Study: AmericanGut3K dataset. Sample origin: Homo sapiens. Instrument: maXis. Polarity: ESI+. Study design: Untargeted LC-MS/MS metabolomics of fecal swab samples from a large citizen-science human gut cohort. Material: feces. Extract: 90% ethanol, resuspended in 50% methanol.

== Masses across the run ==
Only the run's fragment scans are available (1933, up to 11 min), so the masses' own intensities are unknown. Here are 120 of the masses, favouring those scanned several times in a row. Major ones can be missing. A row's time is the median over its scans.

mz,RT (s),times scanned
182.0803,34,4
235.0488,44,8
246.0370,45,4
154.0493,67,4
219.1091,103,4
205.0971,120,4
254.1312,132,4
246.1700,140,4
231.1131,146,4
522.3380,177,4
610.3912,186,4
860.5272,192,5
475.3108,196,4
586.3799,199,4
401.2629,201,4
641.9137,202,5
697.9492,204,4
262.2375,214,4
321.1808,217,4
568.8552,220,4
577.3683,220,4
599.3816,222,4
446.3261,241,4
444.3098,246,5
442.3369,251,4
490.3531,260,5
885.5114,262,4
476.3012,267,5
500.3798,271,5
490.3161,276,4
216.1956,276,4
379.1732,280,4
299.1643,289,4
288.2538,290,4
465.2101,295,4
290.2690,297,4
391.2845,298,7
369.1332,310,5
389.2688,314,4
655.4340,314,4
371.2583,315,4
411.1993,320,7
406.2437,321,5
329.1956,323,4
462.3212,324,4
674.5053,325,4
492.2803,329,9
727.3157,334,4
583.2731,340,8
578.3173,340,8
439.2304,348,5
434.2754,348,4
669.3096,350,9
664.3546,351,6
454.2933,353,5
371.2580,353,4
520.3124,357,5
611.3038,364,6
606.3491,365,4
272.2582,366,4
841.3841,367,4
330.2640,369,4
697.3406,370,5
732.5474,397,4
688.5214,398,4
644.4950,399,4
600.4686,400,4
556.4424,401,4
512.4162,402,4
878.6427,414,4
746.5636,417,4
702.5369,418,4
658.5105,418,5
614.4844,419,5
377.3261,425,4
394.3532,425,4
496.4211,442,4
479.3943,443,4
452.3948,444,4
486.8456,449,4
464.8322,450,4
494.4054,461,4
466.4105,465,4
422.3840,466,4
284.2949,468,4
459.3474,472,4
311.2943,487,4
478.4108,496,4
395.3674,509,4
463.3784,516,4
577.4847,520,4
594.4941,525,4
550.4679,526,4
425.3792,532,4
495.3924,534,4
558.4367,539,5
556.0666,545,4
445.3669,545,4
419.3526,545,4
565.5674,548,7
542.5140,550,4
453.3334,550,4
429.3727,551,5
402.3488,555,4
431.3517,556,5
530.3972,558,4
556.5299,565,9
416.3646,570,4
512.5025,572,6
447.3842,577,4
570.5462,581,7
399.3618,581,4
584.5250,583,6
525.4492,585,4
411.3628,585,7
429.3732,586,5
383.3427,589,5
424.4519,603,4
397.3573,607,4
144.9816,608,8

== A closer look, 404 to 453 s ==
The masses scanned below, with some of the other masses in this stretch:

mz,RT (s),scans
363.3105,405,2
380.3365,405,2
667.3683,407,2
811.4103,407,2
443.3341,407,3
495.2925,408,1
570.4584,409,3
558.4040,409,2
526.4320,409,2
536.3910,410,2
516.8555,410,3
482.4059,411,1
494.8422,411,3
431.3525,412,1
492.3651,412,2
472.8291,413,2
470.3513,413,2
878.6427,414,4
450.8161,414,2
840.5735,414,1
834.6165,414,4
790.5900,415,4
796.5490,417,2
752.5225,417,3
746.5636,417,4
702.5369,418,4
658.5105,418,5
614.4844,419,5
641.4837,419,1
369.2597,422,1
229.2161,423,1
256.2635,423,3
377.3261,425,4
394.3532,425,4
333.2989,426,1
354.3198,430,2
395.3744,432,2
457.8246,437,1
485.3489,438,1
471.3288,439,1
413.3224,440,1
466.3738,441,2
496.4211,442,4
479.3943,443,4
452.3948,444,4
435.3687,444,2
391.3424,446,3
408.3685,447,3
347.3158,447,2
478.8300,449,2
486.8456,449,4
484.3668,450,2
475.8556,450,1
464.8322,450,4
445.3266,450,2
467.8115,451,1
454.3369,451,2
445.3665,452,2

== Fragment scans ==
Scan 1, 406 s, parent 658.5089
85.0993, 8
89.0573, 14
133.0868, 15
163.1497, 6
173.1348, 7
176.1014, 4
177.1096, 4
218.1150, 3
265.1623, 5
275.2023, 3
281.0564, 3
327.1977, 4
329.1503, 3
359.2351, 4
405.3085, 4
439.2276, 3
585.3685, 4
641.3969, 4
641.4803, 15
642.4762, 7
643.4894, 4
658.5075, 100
Best ion formula, uncertain: C33H72NO11+. This scan alone may not settle the call.

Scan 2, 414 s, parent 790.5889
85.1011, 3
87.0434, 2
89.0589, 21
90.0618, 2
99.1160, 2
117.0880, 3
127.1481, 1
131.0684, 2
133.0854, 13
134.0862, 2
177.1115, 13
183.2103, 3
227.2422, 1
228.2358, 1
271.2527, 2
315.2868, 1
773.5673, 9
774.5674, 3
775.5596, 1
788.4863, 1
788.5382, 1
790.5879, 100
Likely formula C39H80O14 ([M+NH4]+, ion C39H84NO14+). (p = 0.89).
Peaks: m/z 85.1011 C6H13+; m/z 87.0434 C4H7O2+; m/z 89.0589 C4H9O2+; m/z 99.1160 C7H15+; m/z 127.1481 C9H19+; m/z 133.0854 C6H13O3+; m/z 177.1115 C8H17O4+; m/z 183.2103 C13H27+; m/z 315.2868 C19H39O3+; m/z 790.5879 C39H84NO14+ (precursor)
Ranked candidates for C39H80O14 [M+NH4]+: CCCCCCCCCCCCCOCCOCCOCCOCCOCCOCCOCCOCCOCCOCCOCCOCCOCCO (0.37); CC(C)CCCCCCCCCCOCCOCCOCCOCCOCCOCCOCCOCCOCCOCCOCCOCCOCCO (0.06); other (0.57)

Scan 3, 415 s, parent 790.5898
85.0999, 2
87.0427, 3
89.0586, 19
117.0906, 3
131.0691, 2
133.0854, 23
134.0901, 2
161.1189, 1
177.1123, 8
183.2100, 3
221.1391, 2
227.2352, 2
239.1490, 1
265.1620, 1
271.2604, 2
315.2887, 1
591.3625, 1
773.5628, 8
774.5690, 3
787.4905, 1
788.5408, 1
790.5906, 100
Likely formula C39H80O14 ([M+NH4]+, ion C39H84NO14+). (p = 0.90).
Peaks: m/z 89.0586 C4H9O2+; m/z 117.0906 C6H13O2+; m/z 131.0691 C6H11O3+; m/z 133.0854 C6H13O3+; m/z 177.1123 C8H17O4+; m/z 183.2100 C13H27+; m/z 221.1391 C10H21O5+; m/z 227.2352 C15H31O+; m/z 239.1490 C10H23O6+; m/z 315.2887 C19H39O3+; m/z 773.5628 C39H81O14+ loss of NH3; m/z 790.5906 C39H84NO14+ (precursor)
Ranked candidates for C39H80O14 [M+NH4]+: CCCCCCCCCCCCCOCCOCCOCCOCCOCCOCCOCCOCCOCCOCCOCCOCCOCCO (0.37); CC(C)CCCCCCCCCCOCCOCCOCCOCCOCCOCCOCCOCCOCCOCCOCCOCCOCCO (0.06); other (0.57)

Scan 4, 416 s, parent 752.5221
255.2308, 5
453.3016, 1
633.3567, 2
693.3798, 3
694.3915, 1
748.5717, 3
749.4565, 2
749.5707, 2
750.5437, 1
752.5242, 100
Best ion formula, uncertain: C42H75NO8P+. This scan alone may not settle the call.

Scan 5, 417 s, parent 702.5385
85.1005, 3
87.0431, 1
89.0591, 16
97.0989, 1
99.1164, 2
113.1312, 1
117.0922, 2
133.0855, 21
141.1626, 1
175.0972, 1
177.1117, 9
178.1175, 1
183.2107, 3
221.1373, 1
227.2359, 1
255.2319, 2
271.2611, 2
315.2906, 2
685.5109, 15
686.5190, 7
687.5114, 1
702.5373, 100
Tentatively CCCCCCCCCCCCCOCCOCCOCCOCCOCCOCCOCCOCCOCCOCCOCCO or a related isomer (C35H72O12, [M+NH4]+). (p = 0.52).
Peaks: m/z 85.1005 C6H13+; m/z 87.0431 C4H7O2+; m/z 89.0591 C4H9O2+; m/z 99.1164 C7H15+; m/z 113.1312 C8H17+; m/z 133.0855 C6H13O3+; m/z 141.1626 C10H21+; m/z 175.0972 C8H15O4+; m/z 177.1117 C8H17O4+; m/z 183.2107 C13H27+; m/z 221.1373 C10H21O5+; m/z 227.2359 C15H31O+; m/z 255.2319 C16H31O2+; m/z 271.2611 C17H35O2+; m/z 685.5109 C35H73O12+ loss of NH3; m/z 702.5373 C35H76NO12+ (precursor)
Ranked candidates for C35H72O12 [M+NH4]+: CCCCCCCCCCCCCOCCOCCOCCOCCOCCOCCOCCOCCOCCOCCOCCO (0.41); CC(C)CCCCCCCCCCOCCOCCOCCOCCOCCOCCOCCOCCOCCOCCOCCO (0.07); other (0.52)

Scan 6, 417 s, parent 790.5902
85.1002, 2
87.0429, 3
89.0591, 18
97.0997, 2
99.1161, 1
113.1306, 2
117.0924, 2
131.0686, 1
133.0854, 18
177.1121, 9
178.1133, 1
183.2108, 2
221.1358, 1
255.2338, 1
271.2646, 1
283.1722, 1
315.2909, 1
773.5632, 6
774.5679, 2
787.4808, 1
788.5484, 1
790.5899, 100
Likely formula C39H80O14 ([M+NH4]+, ion C39H84NO14+). (p = 0.90).
Peaks: m/z 85.1002 C6H13+; m/z 87.0429 C4H7O2+; m/z 89.0591 C4H9O2+; m/z 99.1161 C7H15+; m/z 133.0854 C6H13O3+; m/z 177.1121 C8H17O4+; m/z 183.2108 C13H27+; m/z 773.5632 C39H81O14+ loss of NH3; m/z 790.5899 C39H84NO14+ (precursor)
Ranked candidates for C39H80O14 [M+NH4]+: CCCCCCCCCCCCCOCCOCCOCCOCCOCCOCCOCCOCCOCCOCCOCCOCCOCCO (0.37); CC(C)CCCCCCCCCCOCCOCCOCCOCCOCCOCCOCCOCCOCCOCCOCCOCCOCCO (0.06); other (0.57)

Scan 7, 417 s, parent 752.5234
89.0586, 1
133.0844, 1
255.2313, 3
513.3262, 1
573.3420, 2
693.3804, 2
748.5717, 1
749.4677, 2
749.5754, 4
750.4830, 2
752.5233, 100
Best ion formula, uncertain: C42H75NO8P+. This scan alone may not settle the call.

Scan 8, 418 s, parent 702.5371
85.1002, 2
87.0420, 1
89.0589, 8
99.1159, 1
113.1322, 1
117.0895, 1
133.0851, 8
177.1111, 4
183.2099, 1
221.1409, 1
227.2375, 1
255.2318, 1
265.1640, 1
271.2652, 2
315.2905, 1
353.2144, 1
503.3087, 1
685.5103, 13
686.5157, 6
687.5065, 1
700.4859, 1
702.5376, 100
Tentatively CCCCCCCCCCCCCOCCOCCOCCOCCOCCOCCOCCOCCOCCOCCOCCO or a related isomer (C35H72O12, [M+NH4]+). (p = 0.52).
Peaks: m/z 85.1002 C6H13+; m/z 89.0589 C4H9O2+; m/z 99.1159 C7H15+; m/z 113.1322 C8H17+; m/z 133.0851 C6H13O3+; m/z 177.1111 C8H17O4+; m/z 183.2099 C13H27+; m/z 227.2375 C15H31O+; m/z 255.2318 C16H31O2+; m/z 265.1640 C12H25O6+; m/z 315.2905 C19H39O3+; m/z 353.2144 C16H33O8+; m/z 685.5103 C35H73O12+ loss of NH3; m/z 702.5376 C35H76NO12+ (precursor)
Ranked candidates for C35H72O12 [M+NH4]+: CCCCCCCCCCCCCOCCOCCOCCOCCOCCOCCOCCOCCOCCOCCOCCO (0.41); CC(C)CCCCCCCCCCOCCOCCOCCOCCOCCOCCOCCOCCOCCOCCOCCO (0.07); other (0.52)

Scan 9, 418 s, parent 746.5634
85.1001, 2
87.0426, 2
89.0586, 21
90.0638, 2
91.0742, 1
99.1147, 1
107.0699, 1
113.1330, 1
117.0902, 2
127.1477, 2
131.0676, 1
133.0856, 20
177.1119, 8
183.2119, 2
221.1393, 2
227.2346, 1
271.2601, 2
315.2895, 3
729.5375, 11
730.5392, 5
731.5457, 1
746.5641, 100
Likely formula C37H76O13 ([M+NH4]+, ion C37H80NO13+). (p = 0.95). Class: Organooxygen compounds.
Peaks: m/z 85.1001 C6H13+; m/z 89.0586 C4H9O2+; m/z 91.0742 C4H11O2+; m/z 107.0699 C4H11O3+; m/z 113.1330 C8H17+; m/z 117.0902 C6H13O2+; m/z 127.1477 C9H19+; m/z 133.0856 C6H13O3+; m/z 177.1119 C8H17O4+; m/z 221.1393 C10H21O5+; m/z 315.2895 C19H39O3+; m/z 729.5375 C37H77O13+ loss of NH3; m/z 746.5641 C37H80NO13+ (precursor)
Ranked candidates for C37H76O13 [M+NH4]+: CCCCCCCCCCCCCOCCOCCOCCOCCOCCOCCOCCOCCOCCOCCOCCOCCO (0.34); CC(C)CCCCCCCCCCOCCOCCOCCOCCOCCOCCOCCOCCOCCOCCOCCOCCO (0.06); other (0.60)

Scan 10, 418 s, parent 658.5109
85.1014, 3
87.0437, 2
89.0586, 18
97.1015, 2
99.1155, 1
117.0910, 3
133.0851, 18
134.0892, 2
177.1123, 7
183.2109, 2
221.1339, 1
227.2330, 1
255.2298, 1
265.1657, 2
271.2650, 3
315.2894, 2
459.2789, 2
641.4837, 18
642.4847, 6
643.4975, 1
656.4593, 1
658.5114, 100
Tentatively C13-Alcohol-10-ethoxylate, CCCCCCCCCCCCCOCCOCCOCCOCCOCCOCCOCCOCCOCCOCCO or a related isomer (C33H68O11, [M+NH4]+). (p = 0.52).
Peaks: m/z 85.1014 C6H13+; m/z 87.0437 C4H7O2+; m/z 89.0586 C4H9O2+; m/z 97.1015 C7H13+; m/z 117.0910 C6H13O2+; m/z 133.0851 C6H13O3+; m/z 177.1123 C8H17O4+; m/z 183.2109 C13H27+; m/z 255.2298 C16H31O2+; m/z 265.1657 C12H25O6+; m/z 315.2894 C19H39O3+; m/z 459.2789 C20H43O11+ loss of C13H29N; m/z 641.4837 C33H69O11+ loss of NH3; m/z 658.5114 C33H72NO11+ (precursor)
Ranked candidates for C33H68O11 [M+NH4]+: C13-Alcohol-10-ethoxylate, CCCCCCCCCCCCCOCCOCCOCCOCCOCCOCCOCCOCCOCCOCCO (0.40); CC(C)CCCCCCCCCCOCCOCCOCCOCCOCCOCCOCCOCCOCCOCCO (0.07); other (0.53)

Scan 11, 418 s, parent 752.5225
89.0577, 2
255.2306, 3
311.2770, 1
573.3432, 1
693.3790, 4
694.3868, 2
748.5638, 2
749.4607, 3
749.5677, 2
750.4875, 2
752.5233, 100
Best ion formula, uncertain: C42H75NO8P+. This scan alone may not settle the call.

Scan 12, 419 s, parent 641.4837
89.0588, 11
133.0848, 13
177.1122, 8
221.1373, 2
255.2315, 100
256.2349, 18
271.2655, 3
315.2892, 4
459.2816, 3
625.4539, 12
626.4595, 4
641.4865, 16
Appears at about the same time as scan 10, and together they fit one molecule, C33H68O11, as [M+NH4]+ there and [M+H]+ here. That would make the ion C33H69O11+.
Peaks: m/z 89.0588 C4H9O2+; m/z 133.0848 C6H13O3+; m/z 177.1122 C8H17O4+; m/z 255.2315 C16H31O2+; m/z 625.4539 C32H65O11+ loss of CH4; m/z 641.4865 C33H69O11+ (precursor)
Ranked candidates for C33H68O11 [M+H]+: C13-Alcohol-10-ethoxylate, CCCCCCCCCCCCCOCCOCCOCCOCCOCCOCCOCCOCCOCCOCCO (0.46); other (0.54)

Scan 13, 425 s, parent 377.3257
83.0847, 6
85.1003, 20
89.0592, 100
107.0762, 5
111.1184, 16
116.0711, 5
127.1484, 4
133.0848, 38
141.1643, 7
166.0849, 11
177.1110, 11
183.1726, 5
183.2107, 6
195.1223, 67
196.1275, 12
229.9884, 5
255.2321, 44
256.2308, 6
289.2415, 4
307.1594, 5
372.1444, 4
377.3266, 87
Likely formula C21H44O5 ([M+H]+, ion C21H45O5+). (p = 0.95). Class: Organooxygen compounds.
Peaks: m/z 83.0847 C6H11+; m/z 85.1003 C6H13+; m/z 127.1484 C9H19+; m/z 141.1643 C10H21+; m/z 183.2107 C13H27+ loss of C8H18O5; m/z 195.1223 C8H19O5+ loss of C13H26; m/z 377.3266 C21H45O5+ (precursor)
Ranked candidates for C21H44O5 [M+H]+: 2-[2-[2-(2-tridecoxyethoxy)ethoxy]ethoxy]ethanol, CCCCCCCCCCCCCOCCOCCOCCOCCO (0.48); other (0.52)

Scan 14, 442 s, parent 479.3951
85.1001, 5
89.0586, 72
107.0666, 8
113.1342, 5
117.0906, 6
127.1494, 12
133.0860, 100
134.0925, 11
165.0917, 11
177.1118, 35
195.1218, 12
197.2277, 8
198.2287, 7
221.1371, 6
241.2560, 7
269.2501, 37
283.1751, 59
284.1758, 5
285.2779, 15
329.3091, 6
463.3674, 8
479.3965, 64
Likely formula C26H54O7 ([M+H]+, ion C26H55O7+). (p = 0.94).
Peaks: m/z 85.1001 C6H13+; m/z 117.0906 C6H13O2+; m/z 165.0917 C10H13O2+; m/z 195.1218 C8H19O5+; m/z 283.1751 C12H27O7+ loss of C14H28; m/z 285.2779 C18H37O2+ loss of C8H18O5; m/z 479.3965 C26H55O7+ (precursor)
Ranked candidates for C26H54O7 [M+H]+: 3,6,9,12,15,18-Hexaoxadotriacontan-1-ol, CCCCCCCCCCCCCCOCCOCCOCCOCCOCCOCCO (0.47); other (0.53)

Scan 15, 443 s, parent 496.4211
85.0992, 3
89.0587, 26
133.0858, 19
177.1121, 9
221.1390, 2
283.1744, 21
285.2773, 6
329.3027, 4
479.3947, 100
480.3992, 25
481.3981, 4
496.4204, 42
Comes out with scan 14, and together they fit one molecule, C26H54O7, as [M+H]+ there and [M+NH4]+ here. Tentatively 3,6,9,12,15,18-Hexaoxadotriacontan-1-ol, CCCCCCCCCCCCCCOCCOCCOCCOCCOCCOCCO or a related isomer (C26H54O7, [M+NH4]+). (p = 0.67).
Peaks: m/z 283.1744 C12H27O7+; m/z 479.3947 C26H55O7+ loss of NH3; m/z 496.4204 C26H58NO7+ (precursor)

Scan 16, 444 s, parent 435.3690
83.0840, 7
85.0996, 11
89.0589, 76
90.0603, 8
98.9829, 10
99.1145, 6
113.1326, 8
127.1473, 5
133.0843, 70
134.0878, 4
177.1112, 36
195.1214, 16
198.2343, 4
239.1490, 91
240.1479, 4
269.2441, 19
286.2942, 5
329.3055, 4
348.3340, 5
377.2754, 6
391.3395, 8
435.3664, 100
Likely formula C24H50O6 ([M+H]+, ion C24H51O6+). (p = 0.95).
Peaks: m/z 113.1326 C8H17+; m/z 127.1473 C9H19+; m/z 195.1214 C8H19O5+; m/z 239.1490 C10H23O6+ loss of C14H28; m/z 329.3055 C20H41O3+ loss of C4H10O3; m/z 391.3395 C22H47O5+ loss of C2H4O; m/z 435.3664 C24H51O6+ (precursor)
Ranked candidates for C24H50O6 [M+H]+: CCCCCCCCCCCCCCOCCOCCOCCOCCOCCO (0.47); other (0.53)

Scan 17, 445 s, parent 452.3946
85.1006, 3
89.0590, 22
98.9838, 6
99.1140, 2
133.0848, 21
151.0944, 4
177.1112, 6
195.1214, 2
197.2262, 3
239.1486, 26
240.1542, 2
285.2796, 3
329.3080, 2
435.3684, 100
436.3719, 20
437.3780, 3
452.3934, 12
Comes out with scan 16, and together they fit one molecule, C24H50O6, as [M+H]+ there and [M+NH4]+ here. Tentatively CCCCCCCCCCCCCCOCCOCCOCCOCCOCCO or a related isomer (C24H50O6, [M+NH4]+). (p = 0.66). Class: Organooxygen compounds.
Peaks: m/z 239.1486 C10H23O6+; m/z 435.3684 C24H51O6+ loss of NH3; m/z 452.3934 C24H54NO6+ (precursor)

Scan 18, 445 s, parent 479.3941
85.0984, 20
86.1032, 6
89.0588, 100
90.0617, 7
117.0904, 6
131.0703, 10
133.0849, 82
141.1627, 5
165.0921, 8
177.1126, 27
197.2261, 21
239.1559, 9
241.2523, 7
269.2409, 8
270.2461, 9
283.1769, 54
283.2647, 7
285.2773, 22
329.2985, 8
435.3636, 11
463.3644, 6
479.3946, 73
Appears at about the same time as scan 15, and together they fit one molecule, C26H54O7, as [M+NH4]+ there and [M+H]+ here. So this ion is probably C26H55O7+.
Peaks: m/z 117.0904 C6H13O2+; m/z 131.0703 C6H11O3+; m/z 141.1627 C10H21+; m/z 197.2261 C14H29+; m/z 241.2523 C16H33O+; m/z 285.2773 C18H37O2+ loss of C8H18O5; m/z 463.3644 C25H51O7+ loss of CH4; m/z 479.3946 C26H55O7+ (precursor)
Ranked candidates for C26H54O7 [M+H]+: 3,6,9,12,15,18-Hexaoxadotriacontan-1-ol, CCCCCCCCCCCCCCOCCOCCOCCOCCOCCOCCO (0.47); other (0.53)

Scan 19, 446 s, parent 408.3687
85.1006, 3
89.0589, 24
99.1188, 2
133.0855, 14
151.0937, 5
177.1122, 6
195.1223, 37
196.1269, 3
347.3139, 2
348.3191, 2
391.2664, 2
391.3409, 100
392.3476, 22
Tentatively 2-[2-[2-(2-tetradecoxyethoxy)ethoxy]ethoxy]ethanol, CCCCCCCCCCCCCCOCCOCCOCCOCCO or a related isomer (C22H46O5, [M+NH4]+). (p = 0.62).
Peaks: m/z 195.1223 C8H19O5+; m/z 391.3409 C22H47O5+ loss of NH3

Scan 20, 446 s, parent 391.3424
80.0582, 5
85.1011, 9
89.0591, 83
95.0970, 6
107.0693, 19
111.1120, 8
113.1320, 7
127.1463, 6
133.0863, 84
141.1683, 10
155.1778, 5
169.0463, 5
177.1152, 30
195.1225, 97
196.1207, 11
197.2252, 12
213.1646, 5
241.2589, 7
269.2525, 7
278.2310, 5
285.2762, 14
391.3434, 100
Elutes with scan 19, and together they fit one molecule, C22H46O5, as [M+NH4]+ there and [M+H]+ here. The ion is then C22H47O5+.
Peaks: m/z 85.1011 C6H13+; m/z 107.0693 C4H11O3+; m/z 113.1320 C8H17+; m/z 195.1225 C8H19O5+ loss of C14H28; m/z 197.2252 C14H29+ loss of C8H18O5; m/z 391.3434 C22H47O5+ (precursor)
Ranked candidates for C22H46O5 [M+H]+: 2-[2-[2-(2-tetradecoxyethoxy)ethoxy]ethoxy]ethanol, CCCCCCCCCCCCCCOCCOCCOCCOCCO (0.48); other (0.52)

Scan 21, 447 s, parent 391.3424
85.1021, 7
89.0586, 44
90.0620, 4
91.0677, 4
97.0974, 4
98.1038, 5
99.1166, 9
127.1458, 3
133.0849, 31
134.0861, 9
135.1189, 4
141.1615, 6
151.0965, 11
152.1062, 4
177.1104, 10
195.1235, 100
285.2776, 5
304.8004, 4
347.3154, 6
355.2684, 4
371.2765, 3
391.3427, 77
Elutes with scan 19, and together they fit one molecule, C22H46O5, as [M+NH4]+ there and [M+H]+ here. So this ion is probably C22H47O5+.
Peaks: m/z 99.1166 C7H15+; m/z 151.0965 C6H15O4+; m/z 195.1235 C8H19O5+ loss of C14H28; m/z 285.2776 C18H37O2+ loss of C4H10O3; m/z 347.3154 C20H43O4+ loss of C2H4O; m/z 391.3427 C22H47O5+ (precursor)
Ranked candidates for C22H46O5 [M+H]+: 2-[2-[2-(2-tetradecoxyethoxy)ethoxy]ethoxy]ethanol, CCCCCCCCCCCCCCOCCOCCOCCOCCO (0.48); other (0.52)

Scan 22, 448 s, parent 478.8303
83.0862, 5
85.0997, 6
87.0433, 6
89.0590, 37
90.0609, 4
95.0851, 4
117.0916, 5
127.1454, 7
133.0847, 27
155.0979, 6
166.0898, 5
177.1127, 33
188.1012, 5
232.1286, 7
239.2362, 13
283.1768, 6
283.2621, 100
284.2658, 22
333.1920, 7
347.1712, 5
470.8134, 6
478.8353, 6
Low-mass fragments fit 89.0590 C4H9O2+, 87.0433 C4H7O2+.

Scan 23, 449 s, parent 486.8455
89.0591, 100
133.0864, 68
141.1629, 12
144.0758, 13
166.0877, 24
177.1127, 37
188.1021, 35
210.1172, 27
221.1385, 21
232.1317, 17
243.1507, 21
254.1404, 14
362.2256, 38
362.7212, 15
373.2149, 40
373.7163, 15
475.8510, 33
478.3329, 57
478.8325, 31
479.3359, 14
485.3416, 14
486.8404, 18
Low-mass fragments fit 144.0758 C5H10N3O2+, 141.1629 C10H21+, 133.0864 C6H13O3+, 89.0591 C4H9O2+.

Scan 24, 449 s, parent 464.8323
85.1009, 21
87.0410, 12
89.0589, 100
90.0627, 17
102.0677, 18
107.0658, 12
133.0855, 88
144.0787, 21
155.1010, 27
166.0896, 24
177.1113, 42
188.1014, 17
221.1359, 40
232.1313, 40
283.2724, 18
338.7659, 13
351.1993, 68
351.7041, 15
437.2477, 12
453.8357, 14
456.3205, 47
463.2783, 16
Low-mass fragments fit 89.0589 C4H9O2+, 85.1009 C6H13+.

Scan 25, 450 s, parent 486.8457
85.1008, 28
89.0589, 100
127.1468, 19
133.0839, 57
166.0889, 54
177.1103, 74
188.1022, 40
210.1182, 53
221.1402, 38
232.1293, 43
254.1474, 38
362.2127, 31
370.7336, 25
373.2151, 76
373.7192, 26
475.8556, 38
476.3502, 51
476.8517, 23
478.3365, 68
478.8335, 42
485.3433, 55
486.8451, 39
Low-mass fragments fit 127.1468 C9H19+, 89.0589 C4H9O2+, 85.1008 C6H13+.

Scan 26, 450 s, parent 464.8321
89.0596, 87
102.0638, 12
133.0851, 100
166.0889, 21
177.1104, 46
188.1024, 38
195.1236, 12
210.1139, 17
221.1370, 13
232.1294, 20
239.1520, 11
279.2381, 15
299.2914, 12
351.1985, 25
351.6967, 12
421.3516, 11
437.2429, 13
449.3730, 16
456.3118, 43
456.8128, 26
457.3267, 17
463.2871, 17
Low-mass fragments fit 89.0596 C4H9O2+.

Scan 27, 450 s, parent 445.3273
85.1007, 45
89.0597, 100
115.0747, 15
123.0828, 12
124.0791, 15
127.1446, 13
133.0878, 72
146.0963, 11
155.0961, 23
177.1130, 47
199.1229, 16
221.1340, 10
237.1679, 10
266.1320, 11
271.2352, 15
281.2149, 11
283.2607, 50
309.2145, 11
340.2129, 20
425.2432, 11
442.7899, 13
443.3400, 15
Low-mass fragments fit 146.0963 C10H12N+, 89.0597 C4H9O2+, 85.1007 C6H13+.

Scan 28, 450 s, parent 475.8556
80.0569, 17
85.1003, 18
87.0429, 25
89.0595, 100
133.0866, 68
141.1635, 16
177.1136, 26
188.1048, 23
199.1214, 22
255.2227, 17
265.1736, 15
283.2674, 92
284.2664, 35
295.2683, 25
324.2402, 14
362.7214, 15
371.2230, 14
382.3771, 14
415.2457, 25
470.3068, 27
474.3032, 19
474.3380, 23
Low-mass fragments fit 141.1635 C10H21+, 133.0866 C6H13O3+, 89.0595 C4H9O2+, 87.0429 C4H7O2+, 85.1003 C6H13+.

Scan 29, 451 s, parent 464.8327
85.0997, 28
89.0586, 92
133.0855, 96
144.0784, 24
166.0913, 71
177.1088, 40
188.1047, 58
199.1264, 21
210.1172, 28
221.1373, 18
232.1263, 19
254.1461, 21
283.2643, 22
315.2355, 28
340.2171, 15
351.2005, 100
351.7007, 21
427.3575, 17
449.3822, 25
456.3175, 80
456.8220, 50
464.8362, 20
Low-mass fragments fit 89.0586 C4H9O2+.

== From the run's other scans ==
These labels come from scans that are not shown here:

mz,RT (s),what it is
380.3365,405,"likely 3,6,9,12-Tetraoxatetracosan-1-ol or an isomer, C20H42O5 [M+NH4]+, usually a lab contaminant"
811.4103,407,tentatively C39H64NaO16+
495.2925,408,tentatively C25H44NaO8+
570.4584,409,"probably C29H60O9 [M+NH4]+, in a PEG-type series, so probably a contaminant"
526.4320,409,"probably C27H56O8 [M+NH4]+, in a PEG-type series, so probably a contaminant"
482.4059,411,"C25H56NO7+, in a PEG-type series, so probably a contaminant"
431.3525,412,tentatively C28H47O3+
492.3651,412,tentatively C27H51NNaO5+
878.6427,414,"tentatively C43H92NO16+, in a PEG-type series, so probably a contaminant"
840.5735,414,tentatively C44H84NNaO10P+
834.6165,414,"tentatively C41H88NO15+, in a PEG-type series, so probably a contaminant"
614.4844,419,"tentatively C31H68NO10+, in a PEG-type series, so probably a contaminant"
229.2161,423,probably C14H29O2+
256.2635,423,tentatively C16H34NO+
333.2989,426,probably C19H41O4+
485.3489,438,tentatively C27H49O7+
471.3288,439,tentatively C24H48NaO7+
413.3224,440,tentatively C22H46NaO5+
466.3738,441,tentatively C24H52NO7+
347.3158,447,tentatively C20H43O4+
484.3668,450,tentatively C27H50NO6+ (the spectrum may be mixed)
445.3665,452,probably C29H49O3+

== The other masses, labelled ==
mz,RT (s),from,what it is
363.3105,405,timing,"probably [M+H]+ of the molecule that gives 380.3365 (likely 3,6,9,12-Tetraoxatetracosan-1-ol or an isomer), usually a lab contaminant"
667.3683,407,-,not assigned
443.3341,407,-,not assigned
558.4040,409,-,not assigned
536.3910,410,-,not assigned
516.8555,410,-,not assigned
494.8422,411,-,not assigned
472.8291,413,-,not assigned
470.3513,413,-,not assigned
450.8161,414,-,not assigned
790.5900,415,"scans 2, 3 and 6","probably C39H80O14 [M+NH4]+, in a PEG-type series, so probably a contaminant"
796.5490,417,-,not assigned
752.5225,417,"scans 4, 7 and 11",tentatively C42H75NO8P+
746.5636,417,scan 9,"probably C37H76O13 [M+NH4]+, in a PEG-type series, so probably a contaminant"
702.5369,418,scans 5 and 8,"tentatively CCCCCCCCCCCCCOCCOCCOCCOCCOCCOCCOCCOCCOCCOCCOCCO or an isomer, C35H72O12 [M+NH4]+, usually a lab contaminant"
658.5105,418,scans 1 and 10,"tentatively C13-Alcohol-10-ethoxylate or an isomer, C33H68O11 [M+NH4]+, usually a lab contaminant"
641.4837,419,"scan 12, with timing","probably [M+H]+ of the molecule that gives 658.5105 (tentatively C13-Alcohol-10-ethoxylate or an isomer), usually a lab contaminant"
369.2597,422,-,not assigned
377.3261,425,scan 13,probably C21H44O5 [M+H]+
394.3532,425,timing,probably [M+NH4]+ of the molecule that gives 377.3261 (C21H44O5)
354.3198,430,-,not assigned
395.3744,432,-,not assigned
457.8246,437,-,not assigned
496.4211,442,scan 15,"tentatively 3,6,9,12,15,18-Hexaoxadotriacontan-1-ol or an isomer, C26H54O7 [M+NH4]+, usually a lab contaminant"
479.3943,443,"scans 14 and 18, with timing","probably [M+H]+ of the molecule that gives 496.4211 (tentatively 3,6,9,12,15,18-Hexaoxadotriacontan-1-ol or an isomer), usually a lab contaminant"
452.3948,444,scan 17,"tentatively CCCCCCCCCCCCCCOCCOCCOCCOCCOCCO or an isomer, C24H50O6 [M+NH4]+, usually a lab contaminant"
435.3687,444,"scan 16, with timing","probably [M+H]+ of the molecule that gives 452.3948 (tentatively CCCCCCCCCCCCCCOCCOCCOCCOCCOCCO or an isomer), usually a lab contaminant"
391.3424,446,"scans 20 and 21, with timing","probably [M+H]+ of the molecule that gives 408.3685 (C22H46O5), usually a lab contaminant"
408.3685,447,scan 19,"tentatively 2-[2-[2-(2-tetradecoxyethoxy)ethoxy]ethoxy]ethanol or an isomer, C22H46O5 [M+NH4]+, usually a lab contaminant"
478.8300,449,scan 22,not assigned
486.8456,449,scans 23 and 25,not assigned
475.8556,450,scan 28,not assigned
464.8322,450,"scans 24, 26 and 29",not assigned
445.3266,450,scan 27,not assigned
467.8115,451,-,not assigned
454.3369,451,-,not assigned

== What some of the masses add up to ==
- At 405 s, 2 masses probably come from one molecule, likely 3,6,9,12-Tetraoxatetracosan-1-ol or an isomer (C20H42O5), usually a lab contaminant: 380.3365 [M+NH4]+ and 363.3105 [M+H]+.
- At 418 s, 2 masses probably come from one molecule, tentatively C13-Alcohol-10-ethoxylate or an isomer (C33H68O11), usually a lab contaminant: 658.5105 [M+NH4]+ and 641.4837 [M+H]+.
- At 425 s, 2 masses probably come from one molecule, C21H44O5: 377.3261 [M+H]+ and 394.3532 [M+NH4]+.
- At 442 s, 2 masses probably come from one molecule, tentatively 3,6,9,12,15,18-Hexaoxadotriacontan-1-ol or an isomer (C26H54O7), usually a lab contaminant: 496.4211 [M+NH4]+ and 479.3943 [M+H]+.
- At 444 s, 2 masses probably come from one molecule, tentatively CCCCCCCCCCCCCCOCCOCCOCCOCCOCCO or an isomer (C24H50O6), usually a lab contaminant: 452.3948 [M+NH4]+ and 435.3687 [M+H]+.
- At 447 s, 2 masses probably come from one molecule, tentatively 2-[2-[2-(2-tetradecoxyethoxy)ethoxy]ethoxy]ethanol or an isomer (C22H46O5), usually a lab contaminant: 408.3685 [M+NH4]+ and 391.3424 [M+H]+.